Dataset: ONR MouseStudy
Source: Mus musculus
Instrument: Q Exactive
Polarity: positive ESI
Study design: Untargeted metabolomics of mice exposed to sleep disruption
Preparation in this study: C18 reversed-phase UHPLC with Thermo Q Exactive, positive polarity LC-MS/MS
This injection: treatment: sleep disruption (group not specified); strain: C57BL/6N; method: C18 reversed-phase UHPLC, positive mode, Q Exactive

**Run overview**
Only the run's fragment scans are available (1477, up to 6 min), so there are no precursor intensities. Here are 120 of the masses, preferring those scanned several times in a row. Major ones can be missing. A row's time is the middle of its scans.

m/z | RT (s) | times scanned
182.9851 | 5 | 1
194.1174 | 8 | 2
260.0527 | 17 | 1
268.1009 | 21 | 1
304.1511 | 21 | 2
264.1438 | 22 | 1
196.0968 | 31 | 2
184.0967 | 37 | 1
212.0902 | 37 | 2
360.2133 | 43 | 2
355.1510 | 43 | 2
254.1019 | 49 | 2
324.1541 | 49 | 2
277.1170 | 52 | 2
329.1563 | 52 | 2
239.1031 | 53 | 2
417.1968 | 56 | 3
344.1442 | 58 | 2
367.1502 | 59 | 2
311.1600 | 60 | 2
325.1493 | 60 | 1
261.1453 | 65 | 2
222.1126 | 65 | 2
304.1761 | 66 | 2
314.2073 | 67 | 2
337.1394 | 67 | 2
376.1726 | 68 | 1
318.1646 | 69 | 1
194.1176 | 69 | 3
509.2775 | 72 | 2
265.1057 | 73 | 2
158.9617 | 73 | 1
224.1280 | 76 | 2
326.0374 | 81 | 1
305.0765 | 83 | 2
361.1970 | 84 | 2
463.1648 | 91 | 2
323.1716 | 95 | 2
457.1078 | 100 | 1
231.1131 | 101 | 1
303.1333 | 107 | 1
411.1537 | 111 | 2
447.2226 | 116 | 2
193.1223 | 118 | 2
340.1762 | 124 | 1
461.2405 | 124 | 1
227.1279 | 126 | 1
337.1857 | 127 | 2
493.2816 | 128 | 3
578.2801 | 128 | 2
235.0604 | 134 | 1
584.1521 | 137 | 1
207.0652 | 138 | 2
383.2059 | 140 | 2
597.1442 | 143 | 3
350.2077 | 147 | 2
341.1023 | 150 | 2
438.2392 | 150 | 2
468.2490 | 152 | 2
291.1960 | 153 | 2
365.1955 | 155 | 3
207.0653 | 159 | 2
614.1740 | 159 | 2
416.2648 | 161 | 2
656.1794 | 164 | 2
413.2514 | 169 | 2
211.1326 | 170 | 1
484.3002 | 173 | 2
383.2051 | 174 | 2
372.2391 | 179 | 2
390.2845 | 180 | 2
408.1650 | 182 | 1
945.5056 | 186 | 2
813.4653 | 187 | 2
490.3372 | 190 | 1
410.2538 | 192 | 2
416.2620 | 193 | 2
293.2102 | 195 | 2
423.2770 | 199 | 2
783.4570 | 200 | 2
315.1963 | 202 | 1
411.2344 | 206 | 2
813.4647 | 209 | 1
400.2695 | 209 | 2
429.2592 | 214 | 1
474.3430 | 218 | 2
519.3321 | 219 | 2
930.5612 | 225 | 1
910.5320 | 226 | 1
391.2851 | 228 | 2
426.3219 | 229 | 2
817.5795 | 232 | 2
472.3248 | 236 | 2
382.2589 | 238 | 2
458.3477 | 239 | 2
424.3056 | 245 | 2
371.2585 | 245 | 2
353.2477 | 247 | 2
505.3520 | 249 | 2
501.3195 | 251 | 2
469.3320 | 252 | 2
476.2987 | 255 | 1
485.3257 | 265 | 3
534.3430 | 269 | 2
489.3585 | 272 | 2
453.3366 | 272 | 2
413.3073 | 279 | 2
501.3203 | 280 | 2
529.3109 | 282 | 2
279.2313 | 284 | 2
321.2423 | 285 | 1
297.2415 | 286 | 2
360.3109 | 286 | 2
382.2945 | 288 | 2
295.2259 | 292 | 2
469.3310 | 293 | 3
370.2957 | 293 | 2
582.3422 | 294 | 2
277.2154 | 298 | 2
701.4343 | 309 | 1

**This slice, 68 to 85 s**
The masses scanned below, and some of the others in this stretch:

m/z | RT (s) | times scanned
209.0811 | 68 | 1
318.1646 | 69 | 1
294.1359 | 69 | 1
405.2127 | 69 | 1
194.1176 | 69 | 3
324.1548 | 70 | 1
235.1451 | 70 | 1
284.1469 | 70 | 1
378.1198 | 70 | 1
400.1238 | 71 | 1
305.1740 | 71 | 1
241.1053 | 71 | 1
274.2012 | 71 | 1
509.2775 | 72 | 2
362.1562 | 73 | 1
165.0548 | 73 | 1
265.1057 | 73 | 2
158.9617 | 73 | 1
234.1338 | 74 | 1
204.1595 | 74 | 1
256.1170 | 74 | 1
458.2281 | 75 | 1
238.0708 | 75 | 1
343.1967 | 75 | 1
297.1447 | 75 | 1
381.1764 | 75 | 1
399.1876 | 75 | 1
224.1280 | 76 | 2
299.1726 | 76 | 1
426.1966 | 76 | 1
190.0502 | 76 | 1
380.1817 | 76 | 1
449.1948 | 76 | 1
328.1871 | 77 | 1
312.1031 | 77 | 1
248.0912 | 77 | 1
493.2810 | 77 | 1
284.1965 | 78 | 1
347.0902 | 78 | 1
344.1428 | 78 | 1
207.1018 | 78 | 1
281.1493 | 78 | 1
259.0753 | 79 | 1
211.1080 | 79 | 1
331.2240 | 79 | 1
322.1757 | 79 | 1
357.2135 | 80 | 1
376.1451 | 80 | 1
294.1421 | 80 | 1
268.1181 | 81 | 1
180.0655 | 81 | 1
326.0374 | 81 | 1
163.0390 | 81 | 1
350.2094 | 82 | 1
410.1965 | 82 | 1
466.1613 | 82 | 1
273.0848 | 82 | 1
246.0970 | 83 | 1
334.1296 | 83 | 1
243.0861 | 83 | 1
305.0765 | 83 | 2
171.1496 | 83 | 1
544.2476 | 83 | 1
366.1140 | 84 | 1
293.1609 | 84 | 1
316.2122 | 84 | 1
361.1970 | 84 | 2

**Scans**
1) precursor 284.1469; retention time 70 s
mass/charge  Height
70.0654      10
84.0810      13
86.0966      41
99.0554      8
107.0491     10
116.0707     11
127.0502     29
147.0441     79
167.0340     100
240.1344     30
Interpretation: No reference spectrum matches. Formula: undetermined. Fragments with one fitting formula: 116.0707 C5H10NO2+, 99.0554 C4H7N2O+, 86.0966 C5H12N+, 84.0810 C5H10N+, 70.0654 C4H8N+. Possible markers: 86.0966 (leucine or isoleucine immonium).

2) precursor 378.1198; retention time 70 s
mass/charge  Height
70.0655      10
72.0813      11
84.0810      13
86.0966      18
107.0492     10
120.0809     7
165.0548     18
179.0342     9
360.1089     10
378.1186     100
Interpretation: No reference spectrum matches. Tentative formulas, best first: C15H24NO8S+, score 0.13. Losses from the precursor: H2O to 360.1089. Fragments with one fitting formula: 120.0809 C8H10N+, 86.0966 C5H12N+, 84.0810 C5H10N+, 72.0813 C4H10N+, 70.0655 C4H8N+. Possible markers: 120.0809 (phenylalanine immonium), 86.0966 (leucine or isoleucine immonium), 84.0810 (lysine or pipecolate immonium).

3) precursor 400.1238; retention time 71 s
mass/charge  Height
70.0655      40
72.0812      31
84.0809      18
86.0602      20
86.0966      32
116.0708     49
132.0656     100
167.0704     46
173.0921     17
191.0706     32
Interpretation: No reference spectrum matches. Formula: undetermined. Fragments with one fitting formula: 132.0656 C5H10NO3+, 116.0708 C5H10NO2+, 86.0966 C5H12N+, 86.0602 C4H8NO+, 84.0809 C5H10N+, 72.0812 C4H10N+, 70.0655 C4H8N+. Possible markers: 86.0966 (leucine or isoleucine immonium), 84.0809 (lysine or pipecolate immonium), 70.0655 (proline immonium).

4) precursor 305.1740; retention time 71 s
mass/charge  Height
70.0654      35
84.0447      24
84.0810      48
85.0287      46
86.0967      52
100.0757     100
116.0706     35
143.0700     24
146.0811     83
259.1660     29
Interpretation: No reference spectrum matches. Formula: undetermined. Fragments with one fitting formula: 116.0706 C5H10NO2+, 86.0967 C5H12N+, 85.0287 C4H5O2+, 84.0810 C5H10N+, 84.0447 C4H6NO+, 70.0654 C4H8N+. Possible markers: 86.0967 (leucine or isoleucine immonium), 84.0810 (lysine or pipecolate immonium), 84.0447 (glutamate or glutamine fragment).

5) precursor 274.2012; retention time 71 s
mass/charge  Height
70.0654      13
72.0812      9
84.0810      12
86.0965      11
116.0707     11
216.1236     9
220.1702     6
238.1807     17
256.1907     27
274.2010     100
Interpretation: C14H28NO4+; most likely C14H27NO4 as [M+H]+. No structure assigned. Estimated probability 0.72.
Annotated peaks:
- 274.2010 = precursor
- 256.1907 = C14H26NO3+
- 238.1807 = C14H24NO2+
- 220.1702 = C14H22NO+
- 216.1236 = C10H18NO4+
- 116.0707 = C5H10NO2+
- 86.0965 = C5H12N+
- 84.0810 = C5H10N+
- 72.0812 = C4H10N+
- 70.0654 = C4H8N+

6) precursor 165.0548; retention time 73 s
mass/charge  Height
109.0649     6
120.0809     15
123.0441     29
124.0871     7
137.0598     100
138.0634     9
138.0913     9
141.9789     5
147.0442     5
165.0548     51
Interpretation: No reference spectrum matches. Tentative formulas, best first: C9H9O3+, score 0.90. Under C9H9O3+: fragments: 147.0442 C9H7O2+, 137.0598 C8H9O2+, 123.0441 C7H7O2+, 109.0649 C7H9O+. Losses from the precursor: CO to 137.0598, C2H2O to 123.0441.

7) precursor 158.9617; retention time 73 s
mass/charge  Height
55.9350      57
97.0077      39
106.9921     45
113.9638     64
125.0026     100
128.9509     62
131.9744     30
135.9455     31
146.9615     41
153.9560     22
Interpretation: Reads as salt cluster ion. Estimated probability 0.80.

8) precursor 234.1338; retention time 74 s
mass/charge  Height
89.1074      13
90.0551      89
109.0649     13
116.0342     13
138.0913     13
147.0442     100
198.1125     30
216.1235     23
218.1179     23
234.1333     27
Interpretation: C10H20NO5+; most likely C10H19NO5 as [M+H]+. No structure assigned. Estimated probability 0.97.
Possible structures for C10H19NO5 [M+H]+ (probability):
- CC(O)C(C)(C)C(O)C(=O)NCCC(=O)O 0.48
- none of these 0.52
Annotated peaks:
- 234.1333 = precursor
- 216.1235 = C10H18NO4+
- 198.1125 = C10H16NO3+
- 138.0913 = C8H12NO+
- 116.0342 = C4H6NO3+
- 109.0649 = C7H9O+
- 90.0551 = C3H8NO2+

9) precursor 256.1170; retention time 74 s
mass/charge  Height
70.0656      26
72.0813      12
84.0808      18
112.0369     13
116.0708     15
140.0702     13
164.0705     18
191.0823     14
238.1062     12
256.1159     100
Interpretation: Appears at about the same time as scan 8, and the two masses fit one molecule, C10H19NO5, as [M+H]+ there and [M+Na]+ here. That would make the ion C10H19NNaO5+.
Annotated peaks:
- 256.1159 = precursor
- 238.1062 = C10H17NNaO4+
- 164.0705 = C9H10NO2+
- 140.0702 = C7H10NO2+
- 116.0708 = C5H10NO2+
- 112.0369 = C3H7NNaO2+
- 84.0808 = C5H10N+
- 72.0813 = C4H10N+
- 70.0656 = C4H8N+

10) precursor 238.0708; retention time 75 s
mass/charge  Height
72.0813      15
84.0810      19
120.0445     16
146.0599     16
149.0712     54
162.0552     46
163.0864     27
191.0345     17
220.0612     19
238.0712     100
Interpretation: Best ion formula, uncertain: C11H12NO5+. Estimated probability 0.70.
Annotated peaks:
- 238.0712 = precursor
- 220.0612 = C11H10NO4+
- 191.0345 = C10H7O4+
- 162.0552 = C9H8NO2+
- 146.0599 = C9H8NO+
- 120.0445 = C7H6NO+

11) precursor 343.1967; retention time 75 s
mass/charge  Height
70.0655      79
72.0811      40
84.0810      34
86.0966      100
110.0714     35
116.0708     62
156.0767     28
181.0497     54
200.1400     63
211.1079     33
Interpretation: C15H27N4O5+; most likely C15H26N4O5 as [M+H]+. No structure assigned. Estimated probability 0.95. Class: Carboxylic acids and derivatives.
Possible structures for C15H26N4O5 [M+H]+ (probability):
- Asn-Ile-Pro, CCC(C)C(NC(=O)C(N)CC(N)=O)C(=O)N1CCCC1C(=O)O 0.14
- Asn-Leu-Pro, CC(C)CC(NC(=O)C(N)CC(N)=O)C(=O)N1CCCC1C(=O)O 0.03
- none of these 0.83
Annotated peaks:
- 211.1079 = C10H15N2O3+
- 200.1400 = C9H18N3O2+
- 181.0497 = C9H9O4+
- 156.0767 = C6H10N3O2+
- 116.0708 = C5H10NO2+
- 110.0714 = C5H8N3+
- 86.0966 = C5H12N+
- 84.0810 = C5H10N+
- 72.0811 = C4H10N+
- 70.0655 = C4H8N+

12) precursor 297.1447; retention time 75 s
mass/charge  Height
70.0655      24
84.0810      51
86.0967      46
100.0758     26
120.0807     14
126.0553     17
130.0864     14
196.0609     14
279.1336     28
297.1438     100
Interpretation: C14H21N2O5+; most likely C14H20N2O5 as [M+H]+. No structure assigned. This scan alone may not settle the call. Estimated probability 0.71.
Annotated peaks:
- 297.1438 = precursor
- 279.1336 = C14H19N2O4+
- 196.0609 = C9H10NO4+
- 130.0864 = C6H12NO2+
- 126.0553 = C6H8NO2+
- 120.0807 = C8H10N+
- 100.0758 = C5H10NO+
- 86.0967 = C5H12N+
- 84.0810 = C5H10N+
- 70.0655 = C4H8N+

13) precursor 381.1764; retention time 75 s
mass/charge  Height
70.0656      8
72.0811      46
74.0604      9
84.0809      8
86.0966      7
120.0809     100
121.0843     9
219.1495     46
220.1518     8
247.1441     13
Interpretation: C17H25N4O6+; most likely C17H24N4O6 as [M+H]+. No structure assigned. This scan alone may not settle the call. Estimated probability 0.83.
Annotated peaks:
- 247.1441 = C14H19N2O2+
- 219.1495 = C13H19N2O+
- 120.0809 = C8H10N+
- 86.0966 = C5H12N+
- 84.0809 = C5H10N+
- 74.0604 = C3H8NO+
- 72.0811 = C4H10N+
- 70.0656 = C4H8N+

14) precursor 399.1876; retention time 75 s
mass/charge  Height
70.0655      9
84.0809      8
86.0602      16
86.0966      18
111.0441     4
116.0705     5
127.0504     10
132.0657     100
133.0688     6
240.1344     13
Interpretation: Best ion formula, uncertain: C17H27N4O7+. Estimated probability 0.66.
Annotated peaks:
- 240.1344 = C11H18N3O3+
- 132.0657 = C5H10NO3+
- 127.0504 = C5H7N2O2+
- 116.0705 = C5H10NO2+
- 111.0441 = C6H7O2+
- 86.0966 = C5H12N+
- 86.0602 = C4H8NO+
- 84.0809 = C5H10N+
- 70.0655 = C4H8N+

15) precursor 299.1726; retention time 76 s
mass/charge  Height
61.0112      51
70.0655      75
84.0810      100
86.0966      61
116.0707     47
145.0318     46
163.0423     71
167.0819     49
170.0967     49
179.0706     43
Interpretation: Best ion formula, uncertain: C18H23N2O2+. Estimated probability 0.73.
Annotated peaks:
- 170.0967 = C12H12N+
- 167.0819 = C8H11N2O2+
- 116.0707 = C5H10NO2+
- 86.0966 = C5H12N+
- 84.0810 = C5H10N+
- 70.0655 = C4H8N+

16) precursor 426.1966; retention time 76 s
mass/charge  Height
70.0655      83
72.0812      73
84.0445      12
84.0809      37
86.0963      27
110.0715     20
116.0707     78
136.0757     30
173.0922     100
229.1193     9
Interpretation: Best ion formula, uncertain: C17H32NO11+. This scan alone may not settle the call. Estimated probability 0.82.

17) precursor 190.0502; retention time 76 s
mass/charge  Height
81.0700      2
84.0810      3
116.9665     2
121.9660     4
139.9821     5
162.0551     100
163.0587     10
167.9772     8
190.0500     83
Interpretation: Tentatively Kynurenic acid, O=C(O)c1cc(=O)c2ccccc2[nH]1 (C10H7NO3, [M+H]+). Estimated probability 0.61. Class: Quinolines and derivatives.
Possible structures for C10H7NO3 [M+H]+ (probability):
- Kynurenic acid, O=C(O)c1cc(=O)c2ccccc2[nH]1 0.61
- none of these 0.39
Annotated peaks:
- 190.0500 = precursor
- 162.0551 = C9H8NO2+

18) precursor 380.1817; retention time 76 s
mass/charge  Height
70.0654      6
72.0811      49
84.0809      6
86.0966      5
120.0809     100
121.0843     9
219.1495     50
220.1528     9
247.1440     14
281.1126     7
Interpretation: Tentatively Val-Phe-Asp, CC(C)C(N)C(=O)NC(Cc1ccccc1)C(=O)NC(CC(=O)O)C(=O)O or a related isomer (C18H25N3O6, [M+H]+). Estimated probability 0.63. Class: Polypeptides.
Annotated peaks:
- 281.1126 = C13H17N2O5+
- 247.1440 = C14H19N2O2+
- 219.1495 = C13H19N2O+
- 120.0809 = C8H10N+
- 86.0966 = C5H12N+
- 84.0809 = C5H10N+
- 72.0811 = C4H10N+
- 70.0654 = C4H8N+

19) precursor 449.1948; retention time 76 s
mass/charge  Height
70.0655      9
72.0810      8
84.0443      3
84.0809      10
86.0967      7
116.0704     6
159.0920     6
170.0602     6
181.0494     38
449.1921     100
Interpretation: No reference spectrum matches. Tentative formulas, best first: C19H33N2O8S+, score 0.17. Fragments with one fitting formula: 116.0704 C5H10NO2+, 86.0967 C5H12N+, 84.0809 C5H10N+, 84.0443 C4H6NO+, 72.0810 C4H10N+, 70.0655 C4H8N+. Possible markers: 86.0967 (leucine or isoleucine immonium), 84.0809 (lysine or pipecolate immonium), 70.0655 (proline immonium).

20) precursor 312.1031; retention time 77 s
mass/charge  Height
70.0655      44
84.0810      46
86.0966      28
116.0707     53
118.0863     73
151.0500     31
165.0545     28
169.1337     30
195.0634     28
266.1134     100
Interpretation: Best ion formula, uncertain: C13H18N3O4S+. Estimated probability 0.66.
Annotated peaks:
- 266.1134 = C12H16N3O4+
- 195.0634 = C8H9N3O3+•
- 165.0545 = C9H9O3+
- 151.0500 = C7H7N2O2+
- 118.0863 = C5H12NO2+
- 116.0707 = C5H10NO2+
- 86.0966 = C5H12N+
- 84.0810 = C5H10N+
- 70.0655 = C4H8N+

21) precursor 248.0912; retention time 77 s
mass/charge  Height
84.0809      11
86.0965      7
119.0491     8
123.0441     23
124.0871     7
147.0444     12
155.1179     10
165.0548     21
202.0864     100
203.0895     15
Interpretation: C13H14NO4+; most likely C13H13NO4 as [M+H]+. No structure assigned. Estimated probability 0.84.
Possible structures for C13H13NO4 [M+H]+ (probability):
- 2-(but-2-ynoylamino)-3-(4-hydroxyphenyl)propanoic acid, CC#CC(=O)NC(Cc1ccc(O)cc1)C(=O)O 0.40
- none of these 0.60
Annotated peaks:
- 202.0864 = C12H12NO2+
- 165.0548 = C9H9O3+
- 147.0444 = C9H7O2+
- 123.0441 = C7H7O2+
- 119.0491 = C8H7O+
- 84.0809 = C5H10N+

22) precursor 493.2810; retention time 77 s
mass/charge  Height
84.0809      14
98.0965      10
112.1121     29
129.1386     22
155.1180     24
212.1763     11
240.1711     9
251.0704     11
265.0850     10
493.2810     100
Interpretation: Tentatively O=C1C2c3cc(ccc3OC2c2ccc(O)cc2)C2CC(O)=NCCCN1CCCCNCCCN2 or a related isomer (C28H36N4O4, [M+H]+). Estimated probability 0.52. Class: 2-arylbenzofuran flavonoids.
Possible structures for C28H36N4O4 [M+H]+ (probability):
- O=C1C2c3cc(ccc3OC2c2ccc(O)cc2)C2CC(O)=NCCCN1CCCCNCCCN2 0.36
- O=C1CC2NCCCNCCCCN(CCCN1)C(=O)C1c3c(cccc32)OC1c1ccc(O)cc1 0.12
- O=C1CC2NCCCNCCCCN(CCCN1)C(=O)C=Cc1ccc(O)c(c1)Oc1ccc2cc1 0.09
- O=C1CC2NCCCCNCCCN(CCCN1)C(=O)C1c3cc2ccc3OC1c1ccc(O)cc1 0.06
- none of these 0.37
Annotated peaks:
- 493.2810 = precursor
- 265.0850 = C17H13O3+
- 251.0704 = C16H11O3+
- 240.1711 = C12H22N3O2+
- 212.1763 = C11H22N3O+
- 155.1180 = C8H15N2O+
- 129.1386 = C7H17N2+
- 112.1121 = C7H14N+
- 98.0965 = C6H12N+
- 84.0809 = C5H10N+

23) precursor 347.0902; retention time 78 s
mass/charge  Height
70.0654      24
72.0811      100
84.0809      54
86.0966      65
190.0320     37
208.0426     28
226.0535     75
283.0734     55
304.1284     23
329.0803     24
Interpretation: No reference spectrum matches. Tentative formulas, best first: C13H19N2O7S+, score 0.49. Losses from the precursor: H2O to 329.0803, CH2O2 + H2O to 283.0734. Fragments with one fitting formula: 86.0966 C5H12N+, 84.0809 C5H10N+, 72.0811 C4H10N+, 70.0654 C4H8N+. Possible markers: 86.0966 (leucine or isoleucine immonium), 84.0809 (lysine or pipecolate immonium), 70.0654 (proline immonium).

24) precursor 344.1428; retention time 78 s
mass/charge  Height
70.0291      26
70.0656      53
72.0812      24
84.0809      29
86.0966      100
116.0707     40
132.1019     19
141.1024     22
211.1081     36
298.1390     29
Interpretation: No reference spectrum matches. Tentative formulas, best first: C14H22N3O7+, score 0.24. Losses from the precursor: CH2O2 to 298.1390. Fragments with one fitting formula: 116.0707 C5H10NO2+, 86.0966 C5H12N+, 84.0809 C5H10N+, 72.0812 C4H10N+, 70.0656 C4H8N+, 70.0291 C3H4NO+. Possible markers: 86.0966 (leucine or isoleucine immonium), 84.0809 (lysine or pipecolate immonium), 70.0656 (proline immonium).

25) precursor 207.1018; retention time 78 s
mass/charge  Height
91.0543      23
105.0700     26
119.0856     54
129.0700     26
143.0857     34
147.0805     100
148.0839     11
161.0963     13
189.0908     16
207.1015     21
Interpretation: Composition C12H15O3+; not identified further. Estimated probability 1.00.
Annotated peaks:
- 207.1015 = precursor
- 189.0908 = C12H13O2+
- 161.0963 = C11H13O+
- 147.0805 = C10H11O+
- 143.0857 = C11H11+
- 129.0700 = C10H9+
- 119.0856 = C9H11+
- 105.0700 = C8H9+
- 91.0543 = C7H7+

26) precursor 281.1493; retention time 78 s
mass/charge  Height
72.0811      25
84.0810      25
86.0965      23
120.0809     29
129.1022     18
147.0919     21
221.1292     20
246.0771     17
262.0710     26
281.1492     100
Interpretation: C14H21N2O4+; most likely C14H20N2O4 as [M+H]+. No structure assigned. Estimated probability 0.93. Class: Carboxylic acids and derivatives.
Annotated peaks:
- 281.1492 = precursor
- 221.1292 = C12H17N2O2+
- 147.0919 = C9H11N2+
- 129.1022 = C6H13N2O+
- 120.0809 = C8H10N+
- 86.0965 = C5H12N+
- 84.0810 = C5H10N+
- 72.0811 = C4H10N+

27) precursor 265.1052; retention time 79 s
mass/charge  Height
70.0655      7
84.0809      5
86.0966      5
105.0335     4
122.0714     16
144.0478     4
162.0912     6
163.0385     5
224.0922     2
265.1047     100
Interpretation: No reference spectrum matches. Formula: undetermined. Fragments with one fitting formula: 86.0966 C5H12N+, 84.0809 C5H10N+, 70.0655 C4H8N+. Possible markers: 86.0966 (leucine or isoleucine immonium), 84.0809 (lysine or pipecolate immonium), 70.0655 (proline immonium).

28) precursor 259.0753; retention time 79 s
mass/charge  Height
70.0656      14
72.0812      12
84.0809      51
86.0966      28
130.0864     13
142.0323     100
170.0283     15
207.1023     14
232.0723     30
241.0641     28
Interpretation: Best ion formula, uncertain: C10H15N2O4S+. Estimated probability 0.69.
Annotated peaks:
- 241.0641 = C10H13N2O3S+
- 142.0323 = C6H8NOS+
- 130.0864 = C6H12NO2+
- 86.0966 = C5H12N+
- 84.0809 = C5H10N+
- 72.0812 = C4H10N+
- 70.0656 = C4H8N+

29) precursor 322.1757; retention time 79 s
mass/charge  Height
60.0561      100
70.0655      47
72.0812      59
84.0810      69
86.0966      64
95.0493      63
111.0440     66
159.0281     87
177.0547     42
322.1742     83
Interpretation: Best ion formula, uncertain: C14H25N3NaO4+. This scan alone may not settle the call. Estimated probability 0.69.
Annotated peaks:
- 322.1742 = precursor
- 177.0547 = C10H9O3+
- 111.0440 = C6H7O2+
- 95.0493 = C6H7O+
- 86.0966 = C5H12N+
- 84.0810 = C5H10N+
- 72.0812 = C4H10N+
- 70.0655 = C4H8N+

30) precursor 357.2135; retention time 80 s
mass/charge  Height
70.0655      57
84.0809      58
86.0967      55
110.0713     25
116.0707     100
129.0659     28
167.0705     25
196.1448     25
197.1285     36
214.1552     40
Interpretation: C16H29N4O5+; most likely C16H28N4O5 as [M+H]+. No structure assigned. Estimated probability 0.95. Class: Carboxylic acids and derivatives.
Possible structures for C16H28N4O5 [M+H]+ (probability):
- Gln-Ile-Pro, CCC(C)C(NC(=O)C(N)CCC(N)=O)C(=O)N1CCCC1C(=O)O 0.14
- Gln-Leu-Pro, CC(C)CC(NC(=O)C(N)CCC(N)=O)C(=O)N1CCCC1C(=O)O 0.08
- none of these 0.78
Annotated peaks:
- 214.1552 = C10H20N3O2+
- 197.1285 = C10H17N2O2+
- 196.1448 = C10H18N3O+
- 167.0705 = C9H11O3+
- 129.0659 = C5H9N2O2+
- 116.0707 = C5H10NO2+
- 110.0713 = C5H8N3+
- 86.0967 = C5H12N+
- 84.0809 = C5H10N+
- 70.0655 = C4H8N+

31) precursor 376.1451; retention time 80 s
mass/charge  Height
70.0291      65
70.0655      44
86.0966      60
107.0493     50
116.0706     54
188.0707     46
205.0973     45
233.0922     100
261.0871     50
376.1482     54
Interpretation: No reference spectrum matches. Formula: undetermined. Fragments with one fitting formula: 116.0706 C5H10NO2+, 86.0966 C5H12N+, 70.0655 C4H8N+, 70.0291 C3H4NO+. Possible markers: 86.0966 (leucine or isoleucine immonium), 70.0655 (proline immonium).

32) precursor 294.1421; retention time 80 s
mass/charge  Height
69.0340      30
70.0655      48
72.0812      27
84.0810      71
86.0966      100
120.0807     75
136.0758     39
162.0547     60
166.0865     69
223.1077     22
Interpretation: Tentatively Ala-Gly-Phe, CC(N)C(=O)NCC(=O)NC(Cc1ccccc1)C(=O)O or a related isomer (C14H19N3O4, [M+H]+). Estimated probability 0.51.
Possible structures for C14H19N3O4 [M+H]+ (probability):
- Ala-Gly-Phe, CC(N)C(=O)NCC(=O)NC(Cc1ccccc1)C(=O)O 0.36
- none of these 0.64
Annotated peaks:
- 223.1077 = C11H15N2O3+
- 166.0865 = C9H12NO2+
- 162.0547 = C9H8NO2+
- 136.0758 = C8H10NO+
- 120.0807 = C8H10N+
- 86.0966 = C5H12N+
- 84.0810 = C5H10N+
- 72.0812 = C4H10N+
- 70.0655 = C4H8N+
- 69.0340 = C4H5O+

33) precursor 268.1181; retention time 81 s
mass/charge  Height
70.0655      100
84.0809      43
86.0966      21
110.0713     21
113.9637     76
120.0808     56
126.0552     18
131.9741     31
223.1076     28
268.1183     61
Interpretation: C13H18NO5+; most likely C13H17NO5 as [M+H]+. No structure assigned. Estimated probability 0.87. Class: Carboxylic acids and derivatives. This scan alone may not settle the call.
Possible structures for C13H17NO5 [M+H]+ (probability):
- O=C(O)CCCNC(=O)CCc1ccc(O)c(O)c1 (in silico) 0.18
- none of these 0.82
Annotated peaks:
- 268.1183 = precursor
- 126.0552 = C6H8NO2+
- 120.0808 = C8H10N+
- 86.0966 = C5H12N+
- 84.0809 = C5H10N+
- 70.0655 = C4H8N+

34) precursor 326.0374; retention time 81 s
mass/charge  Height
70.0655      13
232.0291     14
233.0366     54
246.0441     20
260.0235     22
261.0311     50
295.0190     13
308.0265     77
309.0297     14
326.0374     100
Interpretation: Likely Urothion, CSc1c(C(O)CO)sc2nc3nc(N)[nH]c(=O)c3nc12 (C11H11N5O3S2, [M+H]+). Estimated probability 0.77. Class: Pteridines and derivatives.
Possible structures for C11H11N5O3S2 [M+H]+ (probability):
- Urothion, CSc1c(C(O)CO)sc2nc3nc(N)[nH]c(=O)c3nc12 0.77
- none of these 0.23
Annotated peaks:
- 326.0374 = precursor
- 308.0265 = C11H10N5O2S2+
- 295.0190 = C10H9N5O2S2+•
- 261.0311 = C10H7N5O2S+•
- 260.0235 = C10H6N5O2S+
- 246.0441 = C10H8N5OS+
- 232.0291 = C9H6N5OS+
- 70.0655 = C4H8N+

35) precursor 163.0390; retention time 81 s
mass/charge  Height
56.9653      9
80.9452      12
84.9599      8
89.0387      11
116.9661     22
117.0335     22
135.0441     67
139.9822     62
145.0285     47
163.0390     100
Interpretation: Tentatively Caffeic acid, O=C(O)C=Cc1ccc(O)c(O)c1 or a related isomer (C9H8O4, [M+H-H2O]+). Estimated probability 0.51.
Possible structures for C9H8O4 [M+H-H2O]+ (probability):
- Caffeic acid, O=C(O)C=Cc1ccc(O)c(O)c1 0.22
- none of these 0.78
Annotated peaks:
- 163.0390 = precursor
- 145.0285 = C9H5O2+
- 135.0441 = C8H7O2+
- 117.0335 = C8H5O+
- 89.0387 = C7H5+

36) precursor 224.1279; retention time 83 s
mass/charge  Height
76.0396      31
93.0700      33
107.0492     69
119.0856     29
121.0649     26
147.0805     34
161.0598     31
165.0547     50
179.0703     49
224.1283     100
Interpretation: Best ion formula, uncertain: C12H18NO3+. Estimated probability 0.83.
Annotated peaks:
- 224.1283 = precursor
- 179.0703 = C10H11O3+
- 165.0547 = C9H9O3+
- 161.0598 = C10H9O2+
- 147.0805 = C10H11O+
- 121.0649 = C8H9O+
- 119.0856 = C9H11+
- 107.0492 = C7H7O+
- 93.0700 = C7H9+
- 76.0396 = C2H6NO2+

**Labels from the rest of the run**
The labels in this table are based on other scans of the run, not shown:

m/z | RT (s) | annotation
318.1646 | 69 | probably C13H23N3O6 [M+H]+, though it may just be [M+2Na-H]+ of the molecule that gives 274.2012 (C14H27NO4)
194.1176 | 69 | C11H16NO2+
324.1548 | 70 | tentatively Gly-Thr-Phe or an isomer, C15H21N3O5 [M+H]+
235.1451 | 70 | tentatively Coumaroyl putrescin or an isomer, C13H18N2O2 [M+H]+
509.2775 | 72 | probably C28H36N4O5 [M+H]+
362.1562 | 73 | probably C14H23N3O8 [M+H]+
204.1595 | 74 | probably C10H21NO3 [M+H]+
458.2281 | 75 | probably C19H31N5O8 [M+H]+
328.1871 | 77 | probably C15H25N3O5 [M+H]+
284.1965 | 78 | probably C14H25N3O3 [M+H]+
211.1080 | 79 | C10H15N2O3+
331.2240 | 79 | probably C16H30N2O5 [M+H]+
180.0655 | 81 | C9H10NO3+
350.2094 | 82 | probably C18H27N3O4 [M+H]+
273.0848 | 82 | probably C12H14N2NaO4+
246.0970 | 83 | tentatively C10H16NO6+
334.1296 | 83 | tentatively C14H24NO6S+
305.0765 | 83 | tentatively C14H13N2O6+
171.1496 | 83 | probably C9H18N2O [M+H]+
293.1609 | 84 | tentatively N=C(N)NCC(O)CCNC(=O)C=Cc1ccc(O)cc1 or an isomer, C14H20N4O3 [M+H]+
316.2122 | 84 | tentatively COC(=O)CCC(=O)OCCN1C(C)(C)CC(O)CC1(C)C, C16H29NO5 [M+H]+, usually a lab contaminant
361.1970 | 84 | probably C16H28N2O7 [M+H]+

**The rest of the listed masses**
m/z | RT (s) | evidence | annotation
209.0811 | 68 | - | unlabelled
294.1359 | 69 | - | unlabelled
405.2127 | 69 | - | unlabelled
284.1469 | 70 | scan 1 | unlabelled
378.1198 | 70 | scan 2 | unlabelled
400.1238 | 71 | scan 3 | unlabelled
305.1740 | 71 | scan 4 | unlabelled
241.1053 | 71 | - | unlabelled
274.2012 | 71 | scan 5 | probably C14H27NO4 [M+H]+
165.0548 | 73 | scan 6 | unlabelled
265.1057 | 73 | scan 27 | unlabelled
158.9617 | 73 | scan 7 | probably a salt cluster ion
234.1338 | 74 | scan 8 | probably C10H19NO5 [M+H]+
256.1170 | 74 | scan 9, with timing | probably [M+Na]+ of the molecule that gives 234.1338 (C10H19NO5)
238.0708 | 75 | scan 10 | tentatively C11H12NO5+
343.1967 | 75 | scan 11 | probably C15H26N4O5 [M+H]+
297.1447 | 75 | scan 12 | probably C14H20N2O5 [M+H]+
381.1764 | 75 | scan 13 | probably C17H24N4O6 [M+H]+
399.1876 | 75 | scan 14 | tentatively C17H27N4O7+
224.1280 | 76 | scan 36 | tentatively C12H18NO3+
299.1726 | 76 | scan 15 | tentatively C18H23N2O2+
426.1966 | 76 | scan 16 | tentatively C17H32NO11+
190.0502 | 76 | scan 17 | tentatively Kynurenic acid, C10H7NO3 [M+H]+
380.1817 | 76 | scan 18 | tentatively Val-Phe-Asp or an isomer, C18H25N3O6 [M+H]+
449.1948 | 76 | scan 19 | unlabelled
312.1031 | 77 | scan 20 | tentatively C13H18N3O4S+
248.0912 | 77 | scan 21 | probably C13H13NO4 [M+H]+
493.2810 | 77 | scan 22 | tentatively O=C1C2c3cc(ccc3OC2c2ccc(O)cc2)C2CC(O)=NCCCN1CCCCNCCCN2 or an isomer, C28H36N4O4 [M+H]+
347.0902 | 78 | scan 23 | unlabelled
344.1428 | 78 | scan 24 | unlabelled
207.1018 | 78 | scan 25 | C12H15O3+
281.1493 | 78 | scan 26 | probably C14H20N2O4 [M+H]+
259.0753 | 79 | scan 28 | tentatively C10H15N2O4S+
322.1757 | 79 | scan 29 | tentatively C14H25N3NaO4+
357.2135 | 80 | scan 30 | probably C16H28N4O5 [M+H]+
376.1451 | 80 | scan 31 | unlabelled
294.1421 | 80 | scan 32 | tentatively Ala-Gly-Phe or an isomer, C14H19N3O4 [M+H]+
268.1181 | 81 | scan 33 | probably C13H17NO5 [M+H]+
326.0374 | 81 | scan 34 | likely Urothion, C11H11N5O3S2 [M+H]+
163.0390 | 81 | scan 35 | tentatively Caffeic acid or an isomer, C9H8O4 [M+H-H2O]+
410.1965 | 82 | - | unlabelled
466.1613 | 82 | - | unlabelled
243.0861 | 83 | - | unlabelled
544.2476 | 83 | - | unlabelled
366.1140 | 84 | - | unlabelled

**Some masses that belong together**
- At 74 s, 2 masses probably come from one molecule, C10H19NO5: 234.1338 [M+H]+ and 256.1170 [M+Na]+.